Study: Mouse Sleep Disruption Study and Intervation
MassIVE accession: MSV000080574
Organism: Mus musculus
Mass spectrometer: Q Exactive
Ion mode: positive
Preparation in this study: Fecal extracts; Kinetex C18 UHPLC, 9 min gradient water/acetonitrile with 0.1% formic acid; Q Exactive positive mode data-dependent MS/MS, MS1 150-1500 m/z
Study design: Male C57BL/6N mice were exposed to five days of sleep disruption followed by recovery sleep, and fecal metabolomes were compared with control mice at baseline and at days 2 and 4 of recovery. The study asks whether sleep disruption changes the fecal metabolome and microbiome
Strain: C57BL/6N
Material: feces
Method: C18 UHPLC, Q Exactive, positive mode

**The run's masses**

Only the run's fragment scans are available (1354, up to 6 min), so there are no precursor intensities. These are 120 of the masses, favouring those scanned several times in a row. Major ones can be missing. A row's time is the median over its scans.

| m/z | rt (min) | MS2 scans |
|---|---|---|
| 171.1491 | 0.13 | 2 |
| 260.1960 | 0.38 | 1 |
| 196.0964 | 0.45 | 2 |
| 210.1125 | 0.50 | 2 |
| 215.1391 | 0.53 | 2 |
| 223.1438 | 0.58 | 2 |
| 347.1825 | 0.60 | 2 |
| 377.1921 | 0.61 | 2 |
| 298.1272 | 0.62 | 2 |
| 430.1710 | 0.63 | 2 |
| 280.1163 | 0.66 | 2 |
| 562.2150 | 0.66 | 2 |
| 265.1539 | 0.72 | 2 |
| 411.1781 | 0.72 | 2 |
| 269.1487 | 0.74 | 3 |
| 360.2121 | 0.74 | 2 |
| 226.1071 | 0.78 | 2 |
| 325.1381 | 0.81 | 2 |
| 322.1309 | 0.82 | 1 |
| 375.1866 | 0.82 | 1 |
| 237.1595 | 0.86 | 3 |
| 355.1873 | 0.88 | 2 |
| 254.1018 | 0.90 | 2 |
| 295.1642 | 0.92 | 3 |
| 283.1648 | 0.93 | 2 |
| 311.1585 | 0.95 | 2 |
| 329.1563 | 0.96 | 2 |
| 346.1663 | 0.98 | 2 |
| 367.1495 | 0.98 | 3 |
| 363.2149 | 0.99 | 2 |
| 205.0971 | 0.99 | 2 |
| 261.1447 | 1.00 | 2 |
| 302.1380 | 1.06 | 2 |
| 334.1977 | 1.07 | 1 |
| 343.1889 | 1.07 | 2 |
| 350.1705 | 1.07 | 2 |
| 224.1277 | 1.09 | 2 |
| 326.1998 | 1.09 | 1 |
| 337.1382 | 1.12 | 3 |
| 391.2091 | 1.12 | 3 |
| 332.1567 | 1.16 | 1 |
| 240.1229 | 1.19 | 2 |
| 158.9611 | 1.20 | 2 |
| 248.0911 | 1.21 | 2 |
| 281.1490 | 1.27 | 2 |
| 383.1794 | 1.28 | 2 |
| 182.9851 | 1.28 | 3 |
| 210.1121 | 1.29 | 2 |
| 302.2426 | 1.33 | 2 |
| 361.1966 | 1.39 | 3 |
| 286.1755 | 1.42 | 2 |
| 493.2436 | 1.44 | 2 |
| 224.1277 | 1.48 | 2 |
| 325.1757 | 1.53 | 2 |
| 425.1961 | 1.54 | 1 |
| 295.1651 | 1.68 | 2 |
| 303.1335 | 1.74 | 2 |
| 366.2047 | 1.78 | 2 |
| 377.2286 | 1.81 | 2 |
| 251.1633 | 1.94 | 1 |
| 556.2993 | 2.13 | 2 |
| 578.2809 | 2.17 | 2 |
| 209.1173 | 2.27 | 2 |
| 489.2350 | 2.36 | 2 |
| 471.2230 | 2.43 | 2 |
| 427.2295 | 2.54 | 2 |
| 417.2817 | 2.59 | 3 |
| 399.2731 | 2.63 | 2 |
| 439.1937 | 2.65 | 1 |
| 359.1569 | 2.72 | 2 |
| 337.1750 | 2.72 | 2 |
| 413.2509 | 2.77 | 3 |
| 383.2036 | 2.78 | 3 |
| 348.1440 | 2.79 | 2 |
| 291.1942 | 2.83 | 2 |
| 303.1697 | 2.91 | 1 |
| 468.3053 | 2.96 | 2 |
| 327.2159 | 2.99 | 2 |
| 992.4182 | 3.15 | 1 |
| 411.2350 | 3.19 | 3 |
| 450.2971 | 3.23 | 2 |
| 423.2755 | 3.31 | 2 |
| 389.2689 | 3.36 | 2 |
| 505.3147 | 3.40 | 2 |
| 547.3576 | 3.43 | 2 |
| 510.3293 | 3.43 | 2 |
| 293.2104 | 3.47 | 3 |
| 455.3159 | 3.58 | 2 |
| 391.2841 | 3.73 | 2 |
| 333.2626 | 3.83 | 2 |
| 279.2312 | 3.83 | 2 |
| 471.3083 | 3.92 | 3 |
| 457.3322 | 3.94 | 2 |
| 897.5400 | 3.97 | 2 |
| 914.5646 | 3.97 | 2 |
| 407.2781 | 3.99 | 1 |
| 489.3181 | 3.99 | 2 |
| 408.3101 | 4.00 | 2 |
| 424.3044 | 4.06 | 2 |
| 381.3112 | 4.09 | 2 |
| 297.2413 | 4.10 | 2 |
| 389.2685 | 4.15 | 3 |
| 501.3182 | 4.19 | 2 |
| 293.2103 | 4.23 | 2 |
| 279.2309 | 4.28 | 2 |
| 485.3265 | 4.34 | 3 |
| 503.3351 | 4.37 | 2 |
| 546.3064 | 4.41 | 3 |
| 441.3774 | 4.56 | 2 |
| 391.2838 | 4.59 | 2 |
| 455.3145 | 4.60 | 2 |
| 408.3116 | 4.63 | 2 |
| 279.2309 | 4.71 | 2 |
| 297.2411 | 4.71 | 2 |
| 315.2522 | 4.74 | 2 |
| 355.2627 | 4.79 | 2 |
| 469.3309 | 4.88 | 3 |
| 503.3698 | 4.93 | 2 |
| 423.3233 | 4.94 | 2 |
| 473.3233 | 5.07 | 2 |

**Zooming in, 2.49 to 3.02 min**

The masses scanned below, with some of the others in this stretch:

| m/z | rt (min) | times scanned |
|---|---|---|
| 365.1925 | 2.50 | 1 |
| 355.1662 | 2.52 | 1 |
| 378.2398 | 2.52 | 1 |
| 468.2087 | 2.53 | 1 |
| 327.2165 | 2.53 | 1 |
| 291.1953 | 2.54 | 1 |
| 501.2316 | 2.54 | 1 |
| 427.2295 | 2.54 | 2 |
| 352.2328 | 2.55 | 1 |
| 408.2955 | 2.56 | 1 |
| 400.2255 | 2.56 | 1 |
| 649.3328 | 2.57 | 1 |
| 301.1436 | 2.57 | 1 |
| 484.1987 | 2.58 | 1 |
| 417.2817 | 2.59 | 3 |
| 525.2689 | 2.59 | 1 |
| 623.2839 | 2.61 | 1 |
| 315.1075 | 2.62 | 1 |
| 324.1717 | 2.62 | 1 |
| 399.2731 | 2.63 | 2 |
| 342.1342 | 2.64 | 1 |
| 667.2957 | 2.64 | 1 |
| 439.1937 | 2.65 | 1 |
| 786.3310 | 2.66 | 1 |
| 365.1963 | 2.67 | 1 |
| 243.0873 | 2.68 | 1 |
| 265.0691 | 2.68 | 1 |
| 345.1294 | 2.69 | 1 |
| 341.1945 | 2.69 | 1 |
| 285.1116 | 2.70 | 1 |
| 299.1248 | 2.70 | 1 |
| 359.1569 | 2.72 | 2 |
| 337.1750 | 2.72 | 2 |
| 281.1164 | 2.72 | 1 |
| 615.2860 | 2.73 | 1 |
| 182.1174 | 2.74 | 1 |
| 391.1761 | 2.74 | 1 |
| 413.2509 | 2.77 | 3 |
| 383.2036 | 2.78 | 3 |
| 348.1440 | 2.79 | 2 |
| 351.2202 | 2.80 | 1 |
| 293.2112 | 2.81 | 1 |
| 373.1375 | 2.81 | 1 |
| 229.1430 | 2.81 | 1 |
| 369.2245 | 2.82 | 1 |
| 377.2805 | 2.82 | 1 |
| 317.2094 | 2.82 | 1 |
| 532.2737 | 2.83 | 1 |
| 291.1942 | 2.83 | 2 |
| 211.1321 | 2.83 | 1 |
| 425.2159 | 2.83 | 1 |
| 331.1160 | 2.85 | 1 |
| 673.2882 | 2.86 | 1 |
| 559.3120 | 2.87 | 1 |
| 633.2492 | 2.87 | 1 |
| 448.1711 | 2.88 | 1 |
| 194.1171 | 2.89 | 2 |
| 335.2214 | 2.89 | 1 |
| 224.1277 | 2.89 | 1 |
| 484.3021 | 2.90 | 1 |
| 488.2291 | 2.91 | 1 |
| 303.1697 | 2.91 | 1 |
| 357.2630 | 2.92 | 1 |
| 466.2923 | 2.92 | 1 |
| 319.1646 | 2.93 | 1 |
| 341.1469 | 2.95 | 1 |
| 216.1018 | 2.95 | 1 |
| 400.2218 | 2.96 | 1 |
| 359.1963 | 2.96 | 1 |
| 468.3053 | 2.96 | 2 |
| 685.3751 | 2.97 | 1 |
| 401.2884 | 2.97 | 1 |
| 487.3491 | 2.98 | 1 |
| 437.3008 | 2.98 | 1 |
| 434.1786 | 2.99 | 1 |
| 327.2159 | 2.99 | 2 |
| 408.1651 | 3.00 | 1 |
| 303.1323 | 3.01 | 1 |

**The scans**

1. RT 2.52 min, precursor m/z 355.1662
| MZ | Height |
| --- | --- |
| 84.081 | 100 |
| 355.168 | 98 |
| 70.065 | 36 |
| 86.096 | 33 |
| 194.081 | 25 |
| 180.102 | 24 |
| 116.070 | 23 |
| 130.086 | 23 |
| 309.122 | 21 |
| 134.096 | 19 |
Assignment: Fragments with one fitting formula: 134.096 C9H12N+, 116.070 C5H10NO2+, 86.096 C5H12N+, 84.081 C5H10N+, 70.065 C4H8N+. Candidate ion formulas, none certain: C20H23N2O4+, score 0.15.

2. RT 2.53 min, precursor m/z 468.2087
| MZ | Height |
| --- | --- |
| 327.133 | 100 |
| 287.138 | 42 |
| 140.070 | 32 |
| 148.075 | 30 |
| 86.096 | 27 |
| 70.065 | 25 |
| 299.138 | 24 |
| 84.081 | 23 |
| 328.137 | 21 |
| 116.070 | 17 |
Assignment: Best ion formula, uncertain: C23H31N3NaO6+. Another ion of the same compound would help confirm this.
Peak formulas, by exact mass:
- 70.065: C4H8N+
- 84.081: C5H10N+
- 86.096: C5H12N+
- 116.070: C5H10NO2+
- 140.070: C7H10NO2+
- 148.075: C9H10NO+
- 287.138: C16H19N2O3+ (C7H12NNaO3 lost)

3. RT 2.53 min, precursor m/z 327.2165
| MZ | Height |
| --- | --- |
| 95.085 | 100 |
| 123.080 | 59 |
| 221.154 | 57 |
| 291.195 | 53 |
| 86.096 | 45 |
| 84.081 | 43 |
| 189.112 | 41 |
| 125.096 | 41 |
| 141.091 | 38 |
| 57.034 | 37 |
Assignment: Neutral losses: 2 H2O to 291.195. Fragments with one fitting formula: 95.085 C7H11+, 86.096 C5H12N+, 84.081 C5H10N+, 57.034 C3H5O+.

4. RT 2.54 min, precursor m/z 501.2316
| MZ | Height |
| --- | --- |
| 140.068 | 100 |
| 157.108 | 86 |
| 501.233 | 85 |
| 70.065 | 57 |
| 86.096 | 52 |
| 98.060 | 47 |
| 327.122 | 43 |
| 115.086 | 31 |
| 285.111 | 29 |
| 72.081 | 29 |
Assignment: Ion C23H34N4NaO7+, likely [M+Na]+ of C23H34N4O7; structure open. Another ion of the same compound would help confirm this.
Peak formulas, by exact mass:
- 70.065: C4H8N+
- 72.081: C4H10N+
- 86.096: C5H12N+
- 98.060: C5H8NO+
- 115.086: C5H11N2O+
- 140.068: C5H11NNaO2+
- 157.108: C6H13N4O+
- 327.122: C19H19O5+
- 501.233: C23H34N4NaO7+ (precursor)

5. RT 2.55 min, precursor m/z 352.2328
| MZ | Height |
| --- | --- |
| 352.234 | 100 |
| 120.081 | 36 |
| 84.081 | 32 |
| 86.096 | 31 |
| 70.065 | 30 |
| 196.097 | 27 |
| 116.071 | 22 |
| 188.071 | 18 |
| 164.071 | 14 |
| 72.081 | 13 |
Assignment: Fragments with one fitting formula: 120.081 C8H10N+, 116.071 C5H10NO2+, 86.096 C5H12N+, 84.081 C5H10N+, 72.081 C4H10N+, 70.065 C4H8N+. Candidate ion formulas, none certain: C16H34NO7+, score 0.35.

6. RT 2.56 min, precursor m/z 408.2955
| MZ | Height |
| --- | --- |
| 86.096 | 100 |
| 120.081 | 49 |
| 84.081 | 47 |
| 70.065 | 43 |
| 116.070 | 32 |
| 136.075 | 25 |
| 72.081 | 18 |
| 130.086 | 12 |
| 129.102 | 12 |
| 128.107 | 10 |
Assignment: Fragments with one fitting formula: 129.102 C6H13N2O+, 120.081 C8H10N+, 116.070 C5H10NO2+, 86.096 C5H12N+, 84.081 C5H10N+, 72.081 C4H10N+, 70.065 C4H8N+. Candidate ion formulas, none certain: C20H42NO7+, score 0.40; C21H38N5O3+, score 0.13.

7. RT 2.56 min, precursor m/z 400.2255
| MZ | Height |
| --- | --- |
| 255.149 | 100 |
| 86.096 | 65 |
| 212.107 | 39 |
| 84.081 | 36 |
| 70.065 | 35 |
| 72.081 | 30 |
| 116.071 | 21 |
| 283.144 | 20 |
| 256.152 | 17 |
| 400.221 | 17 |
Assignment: Fragments with one fitting formula: 116.071 C5H10NO2+, 86.096 C5H12N+, 84.081 C5H10N+, 72.081 C4H10N+, 70.065 C4H8N+.

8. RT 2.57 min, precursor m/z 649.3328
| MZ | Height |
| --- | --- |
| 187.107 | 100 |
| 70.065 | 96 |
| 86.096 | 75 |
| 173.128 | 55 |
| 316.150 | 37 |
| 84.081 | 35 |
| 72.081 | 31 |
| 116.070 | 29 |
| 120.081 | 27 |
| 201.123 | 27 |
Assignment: Fragments with one fitting formula: 120.081 C8H10N+, 116.070 C5H10NO2+, 86.096 C5H12N+, 84.081 C5H10N+, 72.081 C4H10N+, 70.065 C4H8N+.

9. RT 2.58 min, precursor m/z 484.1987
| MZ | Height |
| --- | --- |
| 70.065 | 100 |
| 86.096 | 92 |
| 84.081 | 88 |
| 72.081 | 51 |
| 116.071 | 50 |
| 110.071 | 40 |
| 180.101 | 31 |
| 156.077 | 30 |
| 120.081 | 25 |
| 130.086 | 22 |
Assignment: Fragments with one fitting formula: 120.081 C8H10N+, 116.071 C5H10NO2+, 86.096 C5H12N+, 84.081 C5H10N+, 72.081 C4H10N+, 70.065 C4H8N+.

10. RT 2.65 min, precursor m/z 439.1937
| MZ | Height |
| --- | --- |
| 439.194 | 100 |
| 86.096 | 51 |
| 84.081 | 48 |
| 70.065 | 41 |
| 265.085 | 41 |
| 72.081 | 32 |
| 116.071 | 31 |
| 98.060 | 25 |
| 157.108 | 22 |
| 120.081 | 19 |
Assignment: [M+H]+ of C23H26N4O5; a weak lead is NC(CO)C(=O)NC(Cc1ccccc1)C(=O)NC(Cc1c[nH]c2ccccc12)C(=O)O or something close to it. This scan alone may not settle the call.
Peak formulas, by exact mass:
- 70.065: C4H8N+
- 72.081: C4H10N+
- 84.081: C5H10N+
- 86.096: C5H12N+
- 98.060: C5H8NO+
- 116.071: C5H10NO2+
- 120.081: C8H10N+
- 157.108: C6H13N4O+
- 265.085: C17H13O3+ (C6H14N4O2 lost)
- 439.194: C23H27N4O5+ (precursor)

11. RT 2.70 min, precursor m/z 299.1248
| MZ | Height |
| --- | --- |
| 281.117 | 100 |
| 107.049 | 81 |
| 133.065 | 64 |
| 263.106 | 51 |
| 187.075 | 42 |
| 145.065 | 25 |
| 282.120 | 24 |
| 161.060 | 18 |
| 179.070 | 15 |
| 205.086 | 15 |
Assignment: [M+H]+ of C18H18O4, probably Enterolactone, O=C1OCC(Cc2cccc(O)c2)C1Cc1cccc(O)c1. Likely class: Furanoid lignans.
Peak formulas, by exact mass:
- 107.049: C7H7O+ (C11H12O3 lost)
- 133.065: C9H9O+ (C9H10O3 lost)
- 145.065: C10H9O+ (C8H10O3 lost)
- 161.060: C10H9O2+ (C8H10O2 lost)
- 179.070: C10H11O3+ (C8H8O lost)
- 187.075: C12H11O2+ (C6H8O2 lost)
- 205.086: C12H13O3+ (C6H6O lost)
- 263.106: C18H15O2+ (2 H2O lost)
- 281.117: C18H17O3+ (H2O lost)
Candidates for C18H18O4 [M+H]+, with the chance of each:
- Enterolactone, O=C1OCC(Cc2cccc(O)c2)C1Cc1cccc(O)c1, p=0.86
- none of these, p=0.14

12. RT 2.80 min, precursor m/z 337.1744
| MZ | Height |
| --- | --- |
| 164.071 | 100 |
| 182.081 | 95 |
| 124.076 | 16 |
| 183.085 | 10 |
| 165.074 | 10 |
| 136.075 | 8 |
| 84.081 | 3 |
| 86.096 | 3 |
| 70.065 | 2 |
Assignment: Best ion formula, uncertain: C17H25N2O5+. Another ion of the same compound would help confirm this.
Peak formulas, by exact mass:
- 124.076: C7H10NO+
- 136.075: C8H10NO+
- 164.071: C9H10NO2+ (C8H15NO3 lost)
- 182.081: C9H12NO3+ (C8H13NO2 lost)

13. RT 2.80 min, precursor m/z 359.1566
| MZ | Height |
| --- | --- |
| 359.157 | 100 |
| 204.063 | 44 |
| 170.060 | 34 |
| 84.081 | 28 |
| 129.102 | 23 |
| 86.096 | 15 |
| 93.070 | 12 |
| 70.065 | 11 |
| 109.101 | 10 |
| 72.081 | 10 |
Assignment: Best ion formula, uncertain: C17H24N2NaO5+. This scan alone may not settle the call.
Peak formulas, by exact mass:
- 70.065: C4H8N+
- 72.081: C4H10N+
- 84.081: C5H10N+
- 86.096: C5H12N+
- 93.070: C7H9+
- 109.101: C8H13+
- 129.102: C6H13N2O+
- 170.060: C11H8NO+
- 204.063: C9H11NNaO3+ (C8H13NO2 lost)
- 359.157: C17H24N2NaO5+ (precursor)

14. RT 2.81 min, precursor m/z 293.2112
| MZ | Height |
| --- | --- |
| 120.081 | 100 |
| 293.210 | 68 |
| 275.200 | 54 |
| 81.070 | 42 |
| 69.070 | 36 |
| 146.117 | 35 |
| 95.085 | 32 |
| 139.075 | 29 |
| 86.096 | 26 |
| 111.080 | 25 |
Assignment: Fragments with one fitting formula: 95.085 C7H11+, 86.096 C5H12N+, 81.070 C6H9+, 69.070 C5H9+.

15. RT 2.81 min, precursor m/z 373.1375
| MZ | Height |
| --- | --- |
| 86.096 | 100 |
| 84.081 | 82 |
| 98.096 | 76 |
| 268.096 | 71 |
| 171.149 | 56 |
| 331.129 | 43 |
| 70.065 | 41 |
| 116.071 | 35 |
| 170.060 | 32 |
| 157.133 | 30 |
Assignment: Neutral losses: C2H2O to 331.129. Fragments with one fitting formula: 116.071 C5H10NO2+, 98.096 C6H12N+, 86.096 C5H12N+, 84.081 C5H10N+, 70.065 C4H8N+. Candidate ion formulas, none certain: C19H21N2O6+, score 0.30.

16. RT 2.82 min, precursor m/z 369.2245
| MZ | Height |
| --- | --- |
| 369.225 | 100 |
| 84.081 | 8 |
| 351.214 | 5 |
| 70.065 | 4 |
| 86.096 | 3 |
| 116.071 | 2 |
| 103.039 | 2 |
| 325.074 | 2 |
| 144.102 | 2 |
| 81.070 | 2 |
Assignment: Neutral losses: H2O to 351.214. Fragments with one fitting formula: 116.071 C5H10NO2+, 103.039 C4H7O3+, 86.096 C5H12N+, 84.081 C5H10N+, 81.070 C6H9+, 70.065 C4H8N+.

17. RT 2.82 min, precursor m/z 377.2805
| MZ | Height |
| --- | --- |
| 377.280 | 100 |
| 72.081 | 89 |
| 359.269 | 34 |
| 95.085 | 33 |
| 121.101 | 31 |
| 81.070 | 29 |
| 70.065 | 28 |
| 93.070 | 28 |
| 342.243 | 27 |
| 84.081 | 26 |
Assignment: Best ion formula, uncertain: C22H37N2O3+.
Peak formulas, by exact mass:
- 70.065: C4H8N+
- 72.081: C4H10N+
- 81.070: C6H9+
- 84.081: C5H10N+
- 93.070: C7H9+
- 95.085: C7H11+
- 121.101: C9H13+
- 342.243: C22H32NO2+ (H2O + NH3 lost)
- 359.269: C22H35N2O2+ (H2O lost)
- 377.280: C22H37N2O3+ (precursor)

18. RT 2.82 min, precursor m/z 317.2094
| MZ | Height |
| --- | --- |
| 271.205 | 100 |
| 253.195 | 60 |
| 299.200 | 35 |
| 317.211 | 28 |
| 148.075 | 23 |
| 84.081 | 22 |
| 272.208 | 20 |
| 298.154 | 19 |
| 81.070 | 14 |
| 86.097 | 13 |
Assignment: Neutral losses: H2O to 299.200, CH2O2 to 271.205, CH2O2 + H2O to 253.195. Fragments with one fitting formula: 86.097 C5H12N+, 84.081 C5H10N+, 81.070 C6H9+.

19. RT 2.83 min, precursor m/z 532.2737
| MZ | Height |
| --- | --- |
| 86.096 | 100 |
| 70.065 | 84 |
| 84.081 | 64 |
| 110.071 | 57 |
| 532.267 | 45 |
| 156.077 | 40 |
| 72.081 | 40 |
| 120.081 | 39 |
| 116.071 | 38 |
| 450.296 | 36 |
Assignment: Ion C26H38N5O7+, likely [M+H]+ of C26H37N5O7; structure open. Likely class: Polypeptides. This scan alone may not settle the call.
Peak formulas, by exact mass:
- 70.065: C4H8N+
- 72.081: C4H10N+
- 84.081: C5H10N+
- 86.096: C5H12N+
- 110.071: C5H8N3+
- 116.071: C5H10NO2+
- 120.081: C8H10N+
- 156.077: C6H10N3O2+

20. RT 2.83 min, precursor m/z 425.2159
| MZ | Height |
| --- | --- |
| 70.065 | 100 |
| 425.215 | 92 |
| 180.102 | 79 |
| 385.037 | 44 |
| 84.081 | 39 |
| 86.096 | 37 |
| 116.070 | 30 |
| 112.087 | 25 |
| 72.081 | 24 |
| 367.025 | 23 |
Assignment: Fragments with one fitting formula: 116.070 C5H10NO2+, 86.096 C5H12N+, 84.081 C5H10N+, 72.081 C4H10N+, 70.065 C4H8N+.

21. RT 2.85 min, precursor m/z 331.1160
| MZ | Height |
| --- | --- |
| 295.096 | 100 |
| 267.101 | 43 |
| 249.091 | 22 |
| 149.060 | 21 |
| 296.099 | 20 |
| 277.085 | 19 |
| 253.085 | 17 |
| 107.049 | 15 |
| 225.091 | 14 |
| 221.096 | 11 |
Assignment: Ion C18H19O6+, likely [M+H]+ of C18H18O6; structure open.
Peak formulas, by exact mass:
- 107.049: C7H7O+
- 149.060: C9H9O2+ (C9H10O4 lost)
- 221.096: C16H13O+ (C2H6O5 lost)
- 225.091: C15H13O2+ (C3H6O4 lost)
- 249.091: C17H13O2+
- 253.085: C16H13O3+ (C2H6O3 lost)
- 267.101: C17H15O3+ (CH2O2 + H2O lost)
- 277.085: C18H13O3+ (3 H2O lost)
- 295.096: C18H15O4+ (2 H2O lost)
Candidates for C18H18O6 [M+H]+, with the chance of each:
- O=C(O)CCc1ccc(O)c(-c2cc(CCC(=O)O)ccc2O)c1, p=0.26
- O=C(O)CCc1ccc(Oc2cc(CCC(=O)O)ccc2O)cc1, p=0.08
- none of these, p=0.66

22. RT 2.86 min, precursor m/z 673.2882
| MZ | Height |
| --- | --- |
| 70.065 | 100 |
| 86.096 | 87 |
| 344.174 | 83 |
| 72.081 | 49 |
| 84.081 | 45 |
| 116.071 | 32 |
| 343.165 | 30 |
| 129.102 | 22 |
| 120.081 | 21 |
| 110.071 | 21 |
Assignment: Fragments with one fitting formula: 120.081 C8H10N+, 116.071 C5H10NO2+, 86.096 C5H12N+, 84.081 C5H10N+, 72.081 C4H10N+, 70.065 C4H8N+.

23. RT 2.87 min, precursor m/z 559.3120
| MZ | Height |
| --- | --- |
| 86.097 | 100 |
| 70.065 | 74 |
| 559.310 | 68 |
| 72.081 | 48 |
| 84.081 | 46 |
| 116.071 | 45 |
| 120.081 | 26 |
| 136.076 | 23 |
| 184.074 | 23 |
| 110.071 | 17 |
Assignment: Fragments with one fitting formula: 120.081 C8H10N+, 116.071 C5H10NO2+, 86.097 C5H12N+, 84.081 C5H10N+, 72.081 C4H10N+, 70.065 C4H8N+.

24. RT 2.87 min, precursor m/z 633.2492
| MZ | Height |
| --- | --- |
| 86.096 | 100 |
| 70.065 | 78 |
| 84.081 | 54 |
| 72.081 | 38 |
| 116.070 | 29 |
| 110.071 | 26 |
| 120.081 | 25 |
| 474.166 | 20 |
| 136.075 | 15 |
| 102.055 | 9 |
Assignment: Fragments with one fitting formula: 120.081 C8H10N+, 116.070 C5H10NO2+, 102.055 C4H8NO2+, 86.096 C5H12N+, 84.081 C5H10N+, 72.081 C4H10N+, 70.065 C4H8N+.

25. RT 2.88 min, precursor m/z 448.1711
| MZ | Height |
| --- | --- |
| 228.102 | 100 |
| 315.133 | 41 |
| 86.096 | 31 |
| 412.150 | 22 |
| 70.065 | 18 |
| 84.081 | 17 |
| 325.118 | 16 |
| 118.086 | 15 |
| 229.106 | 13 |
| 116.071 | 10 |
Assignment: Best ion formula, uncertain: C24H27NNaO6+. Another ion of the same compound would help confirm this.
Peak formulas, by exact mass:
- 70.065: C4H8N+
- 84.081: C5H10N+
- 86.096: C5H12N+
- 116.071: C5H10NO2+
- 118.086: C5H12NO2+
- 228.102: C14H14NO2+
- 325.118: C21H18NaO2+ (C3H9NO4 lost)

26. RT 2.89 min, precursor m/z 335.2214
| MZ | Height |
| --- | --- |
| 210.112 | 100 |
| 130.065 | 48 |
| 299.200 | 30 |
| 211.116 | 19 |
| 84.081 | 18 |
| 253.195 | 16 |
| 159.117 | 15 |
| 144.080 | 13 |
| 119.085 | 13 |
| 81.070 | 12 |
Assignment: Neutral losses: 2 H2O to 299.200. Fragments with one fitting formula: 159.117 C12H15+, 144.080 C10H10N+, 130.065 C9H8N+, 119.085 C9H11+, 84.081 C5H10N+, 81.070 C6H9+.

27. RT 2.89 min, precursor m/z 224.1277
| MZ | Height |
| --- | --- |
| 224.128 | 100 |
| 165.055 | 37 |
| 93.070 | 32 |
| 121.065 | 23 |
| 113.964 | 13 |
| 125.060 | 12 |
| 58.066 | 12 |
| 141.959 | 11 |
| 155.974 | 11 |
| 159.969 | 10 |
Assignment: Best ion formula, uncertain: C12H18NO3+.
Peak formulas, by exact mass:
- 58.066: C3H8N+ (C9H10O3 lost)
- 93.070: C7H9+ (C5H9NO3 lost)
- 121.065: C8H9O+ (C4H9NO2 lost)
- 125.060: C7H9O2+ (C5H9NO lost)
- 165.055: C9H9O3+ (C3H9N lost)
- 224.128: C12H18NO3+ (precursor)

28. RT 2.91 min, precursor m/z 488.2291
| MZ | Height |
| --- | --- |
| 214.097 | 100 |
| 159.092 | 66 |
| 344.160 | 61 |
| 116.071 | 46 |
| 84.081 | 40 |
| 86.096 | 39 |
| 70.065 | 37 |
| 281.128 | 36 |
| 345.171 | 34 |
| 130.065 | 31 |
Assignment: [M+H]+ of C27H29N5O4; probably NC(Cc1c[nH]c2ccccc12)C(=O)NC(Cc1c[nH]c2ccccc12)C(=O)N1CCCC1C(=O)O or a near isomer.
Peak formulas, by exact mass:
- 70.065: C4H8N+
- 84.081: C5H10N+
- 86.096: C5H12N+
- 116.071: C5H10NO2+
- 130.065: C9H8N+
- 159.092: C10H11N2+
- 214.097: C12H12N3O+
- 281.128: C17H17N2O2+
- 344.160: C18H22N3O4+ (C9H8N2 lost)
- 345.171: C21H21N4O+ (C6H9NO3 lost)

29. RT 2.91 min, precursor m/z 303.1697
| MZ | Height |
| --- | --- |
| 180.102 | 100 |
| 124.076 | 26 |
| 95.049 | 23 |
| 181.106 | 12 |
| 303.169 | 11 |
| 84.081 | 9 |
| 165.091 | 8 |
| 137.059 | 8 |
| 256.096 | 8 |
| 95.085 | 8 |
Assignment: Best ion formula, uncertain: C17H23N2O3+. This scan alone may not settle the call.
Peak formulas, by exact mass:
- 84.081: C5H10N+
- 95.049: C6H7O+
- 95.085: C7H11+
- 124.076: C7H10NO+ (C10H13NO2 lost)
- 137.059: C8H9O2+ (C9H14N2O lost)
- 165.091: C10H13O2+ (C7H10N2O lost)
- 180.102: C10H14NO2+ (C7H9NO lost)
- 303.169: C17H23N2O3+ (precursor)

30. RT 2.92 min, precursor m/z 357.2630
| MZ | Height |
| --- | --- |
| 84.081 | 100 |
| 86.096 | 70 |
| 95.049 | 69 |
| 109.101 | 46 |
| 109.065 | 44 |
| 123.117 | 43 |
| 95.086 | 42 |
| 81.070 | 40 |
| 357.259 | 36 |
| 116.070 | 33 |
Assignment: Fragments with one fitting formula: 123.117 C9H15+, 116.070 C5H10NO2+, 109.101 C8H13+, 95.086 C7H11+, 86.096 C5H12N+, 84.081 C5H10N+, 81.070 C6H9+.

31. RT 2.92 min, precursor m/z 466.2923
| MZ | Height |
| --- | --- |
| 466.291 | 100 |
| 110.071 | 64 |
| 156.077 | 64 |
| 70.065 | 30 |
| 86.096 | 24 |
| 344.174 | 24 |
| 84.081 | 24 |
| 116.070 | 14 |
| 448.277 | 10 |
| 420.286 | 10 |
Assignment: Best ion formula, uncertain: C24H40N3O6+.
Peak formulas, by exact mass:
- 70.065: C4H8N+
- 84.081: C5H10N+
- 86.096: C5H12N+
- 110.071: C5H8N3+
- 116.070: C5H10NO2+
- 156.077: C6H10N3O2+
- 420.286: C23H38N3O4+ (CH2O2 lost)
- 466.291: C24H40N3O6+ (precursor)

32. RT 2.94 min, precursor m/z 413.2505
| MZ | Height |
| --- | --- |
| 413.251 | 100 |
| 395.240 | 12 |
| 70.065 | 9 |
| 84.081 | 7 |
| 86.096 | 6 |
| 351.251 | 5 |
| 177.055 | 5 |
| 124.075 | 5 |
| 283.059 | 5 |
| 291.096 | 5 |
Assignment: Neutral losses: H2O to 395.240. Fragments with one fitting formula: 86.096 C5H12N+, 84.081 C5H10N+, 70.065 C4H8N+.

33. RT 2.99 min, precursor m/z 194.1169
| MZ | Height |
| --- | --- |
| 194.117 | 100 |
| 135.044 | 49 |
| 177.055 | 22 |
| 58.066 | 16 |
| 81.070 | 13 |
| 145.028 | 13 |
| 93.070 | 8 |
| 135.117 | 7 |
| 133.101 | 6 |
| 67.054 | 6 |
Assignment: Best ion formula, uncertain: C11H16NO2+.
Peak formulas, by exact mass:
- 58.066: C3H8N+ (C8H8O2 lost)
- 67.054: C5H7+ (C6H9NO2 lost)
- 81.070: C6H9+ (C5H7NO2 lost)
- 93.070: C7H9+ (C4H7NO2 lost)
- 133.101: C10H13+ (CH3NO2 lost)
- 135.044: C8H7O2+ (C3H9N lost)
- 135.117: C10H15+ (CHNO2 lost)
- 194.117: C11H16NO2+ (precursor)
Candidates for C11H16NO2 [M]+, with the chance of each:
- (4-carboxyphenyl)methyl-trimethylazanium, C[N+](C)(C)Cc1ccc(C(=O)O)cc1, p=0.16
- none of these, p=0.84

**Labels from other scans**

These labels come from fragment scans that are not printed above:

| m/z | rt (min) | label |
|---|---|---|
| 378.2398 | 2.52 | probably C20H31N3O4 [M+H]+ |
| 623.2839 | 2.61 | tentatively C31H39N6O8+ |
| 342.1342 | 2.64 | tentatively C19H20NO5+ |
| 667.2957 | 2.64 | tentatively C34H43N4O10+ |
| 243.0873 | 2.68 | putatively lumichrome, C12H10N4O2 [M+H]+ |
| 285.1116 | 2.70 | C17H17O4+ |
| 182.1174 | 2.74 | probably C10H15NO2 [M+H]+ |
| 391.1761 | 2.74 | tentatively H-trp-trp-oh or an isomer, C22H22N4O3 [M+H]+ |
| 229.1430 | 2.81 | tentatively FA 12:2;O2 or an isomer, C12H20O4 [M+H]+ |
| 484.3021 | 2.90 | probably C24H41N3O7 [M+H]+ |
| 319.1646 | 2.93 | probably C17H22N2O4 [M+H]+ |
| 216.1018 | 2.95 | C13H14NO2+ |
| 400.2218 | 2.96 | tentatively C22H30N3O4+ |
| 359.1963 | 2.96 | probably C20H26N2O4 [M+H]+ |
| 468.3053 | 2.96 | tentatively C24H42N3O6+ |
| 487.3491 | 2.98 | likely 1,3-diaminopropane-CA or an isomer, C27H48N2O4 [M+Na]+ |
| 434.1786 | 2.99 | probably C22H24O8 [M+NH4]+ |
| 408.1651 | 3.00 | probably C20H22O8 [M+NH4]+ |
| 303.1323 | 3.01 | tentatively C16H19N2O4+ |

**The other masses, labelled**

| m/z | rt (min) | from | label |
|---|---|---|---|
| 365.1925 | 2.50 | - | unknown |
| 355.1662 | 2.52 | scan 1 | unknown |
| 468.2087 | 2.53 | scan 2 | tentatively C23H31N3NaO6+ |
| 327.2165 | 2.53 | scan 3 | unknown |
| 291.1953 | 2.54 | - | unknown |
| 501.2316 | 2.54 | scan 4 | probably C23H34N4O7 [M+Na]+ |
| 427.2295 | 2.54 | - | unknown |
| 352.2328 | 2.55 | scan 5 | unknown |
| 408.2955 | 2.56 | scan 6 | unknown |
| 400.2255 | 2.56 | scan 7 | unknown |
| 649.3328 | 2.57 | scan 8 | unknown |
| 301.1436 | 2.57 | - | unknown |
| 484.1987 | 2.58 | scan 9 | unknown |
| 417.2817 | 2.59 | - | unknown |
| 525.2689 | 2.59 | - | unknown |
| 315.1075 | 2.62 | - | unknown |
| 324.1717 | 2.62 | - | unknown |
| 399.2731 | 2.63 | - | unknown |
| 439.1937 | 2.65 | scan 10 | tentatively NC(CO)C(=O)NC(Cc1ccccc1)C(=O)NC(Cc1c[nH]c2ccccc12)C(=O)O or an isomer, C23H26N4O5 [M+H]+ |
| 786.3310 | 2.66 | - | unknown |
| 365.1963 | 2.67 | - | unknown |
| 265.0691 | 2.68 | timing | probably [M+Na]+ of the molecule that gives 243.0873 (putatively lumichrome) |
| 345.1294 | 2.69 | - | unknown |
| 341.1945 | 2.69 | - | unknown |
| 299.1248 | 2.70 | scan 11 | likely Enterolactone, C18H18O4 [M+H]+ |
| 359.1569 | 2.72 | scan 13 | tentatively C17H24N2NaO5+ |
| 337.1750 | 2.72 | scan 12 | tentatively C17H25N2O5+ |
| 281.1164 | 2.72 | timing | probably [M+H-H2O]+ of the molecule that gives 299.1248 (likely Enterolactone) |
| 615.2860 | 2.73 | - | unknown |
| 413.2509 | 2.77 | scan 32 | unknown |
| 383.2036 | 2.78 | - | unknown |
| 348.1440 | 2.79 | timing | probably [M+NH4]+ of the molecule that gives 331.1160 (C18H18O6) |
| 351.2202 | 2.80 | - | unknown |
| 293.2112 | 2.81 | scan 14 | unknown |
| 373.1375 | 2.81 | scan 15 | unknown |
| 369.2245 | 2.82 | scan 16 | unknown |
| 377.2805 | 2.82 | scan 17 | tentatively C22H37N2O3+ |
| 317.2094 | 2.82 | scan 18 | unknown |
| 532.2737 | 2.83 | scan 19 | probably C26H37N5O7 [M+H]+ |
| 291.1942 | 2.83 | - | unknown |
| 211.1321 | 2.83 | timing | probably [M+H-H2O]+ of the molecule that gives 229.1430 (tentatively FA 12:2;O2 or an isomer) |
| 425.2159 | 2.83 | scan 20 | unknown |
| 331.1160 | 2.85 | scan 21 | probably C18H18O6 [M+H]+ |
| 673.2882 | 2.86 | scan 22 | unknown |
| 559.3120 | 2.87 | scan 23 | unknown |
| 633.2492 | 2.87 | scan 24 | unknown |
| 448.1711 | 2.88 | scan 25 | tentatively C24H27NNaO6+ |
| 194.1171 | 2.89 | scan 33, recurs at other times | tentatively C11H16NO2+ (perhaps background, or a peak's tail) |
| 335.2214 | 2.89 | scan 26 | unknown |
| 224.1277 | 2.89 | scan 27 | tentatively C12H18NO3+ |
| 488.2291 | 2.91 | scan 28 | likely NC(Cc1c[nH]c2ccccc12)C(=O)NC(Cc1c[nH]c2ccccc12)C(=O)N1CCCC1C(=O)O or an isomer, C27H29N5O4 [M+H]+ |
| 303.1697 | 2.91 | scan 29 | tentatively C17H23N2O3+ |
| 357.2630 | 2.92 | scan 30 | unknown |
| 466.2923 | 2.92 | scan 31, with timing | probably [M+H-H2O]+ of the molecule that gives 484.3021 (C24H41N3O7) |
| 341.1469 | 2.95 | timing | probably [M+Na]+ of the molecule that gives 319.1646 (C17H22N2O4) |
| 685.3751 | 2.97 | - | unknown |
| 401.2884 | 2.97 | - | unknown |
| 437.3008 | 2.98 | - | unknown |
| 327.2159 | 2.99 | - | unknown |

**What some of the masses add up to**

- At 2.68 min, 2 masses probably come from one molecule, putatively lumichrome (C12H10N4O2): 243.0873 [M+H]+ and 265.0691 [M+Na]+.
- At 2.70 min, 2 masses probably come from one molecule, likely Enterolactone (C18H18O4): 299.1248 [M+H]+ and 281.1164 [M+H-H2O]+.
- At 2.81 min, 2 masses probably come from one molecule, tentatively FA 12:2;O2 or an isomer (C12H20O4): 229.1430 [M+H]+ and 211.1321 [M+H-H2O]+.
- At 2.85 min, 2 masses probably come from one molecule, C18H18O6: 331.1160 [M+H]+ and 348.1440 [M+NH4]+.
- At 2.90 min, 2 masses probably come from one molecule, C24H41N3O7: 484.3021 [M+H]+ and 466.2923 [M+H-H2O]+.
- At 2.93 min, 2 masses probably come from one molecule, C17H22N2O4: 319.1646 [M+H]+ and 341.1469 [M+Na]+.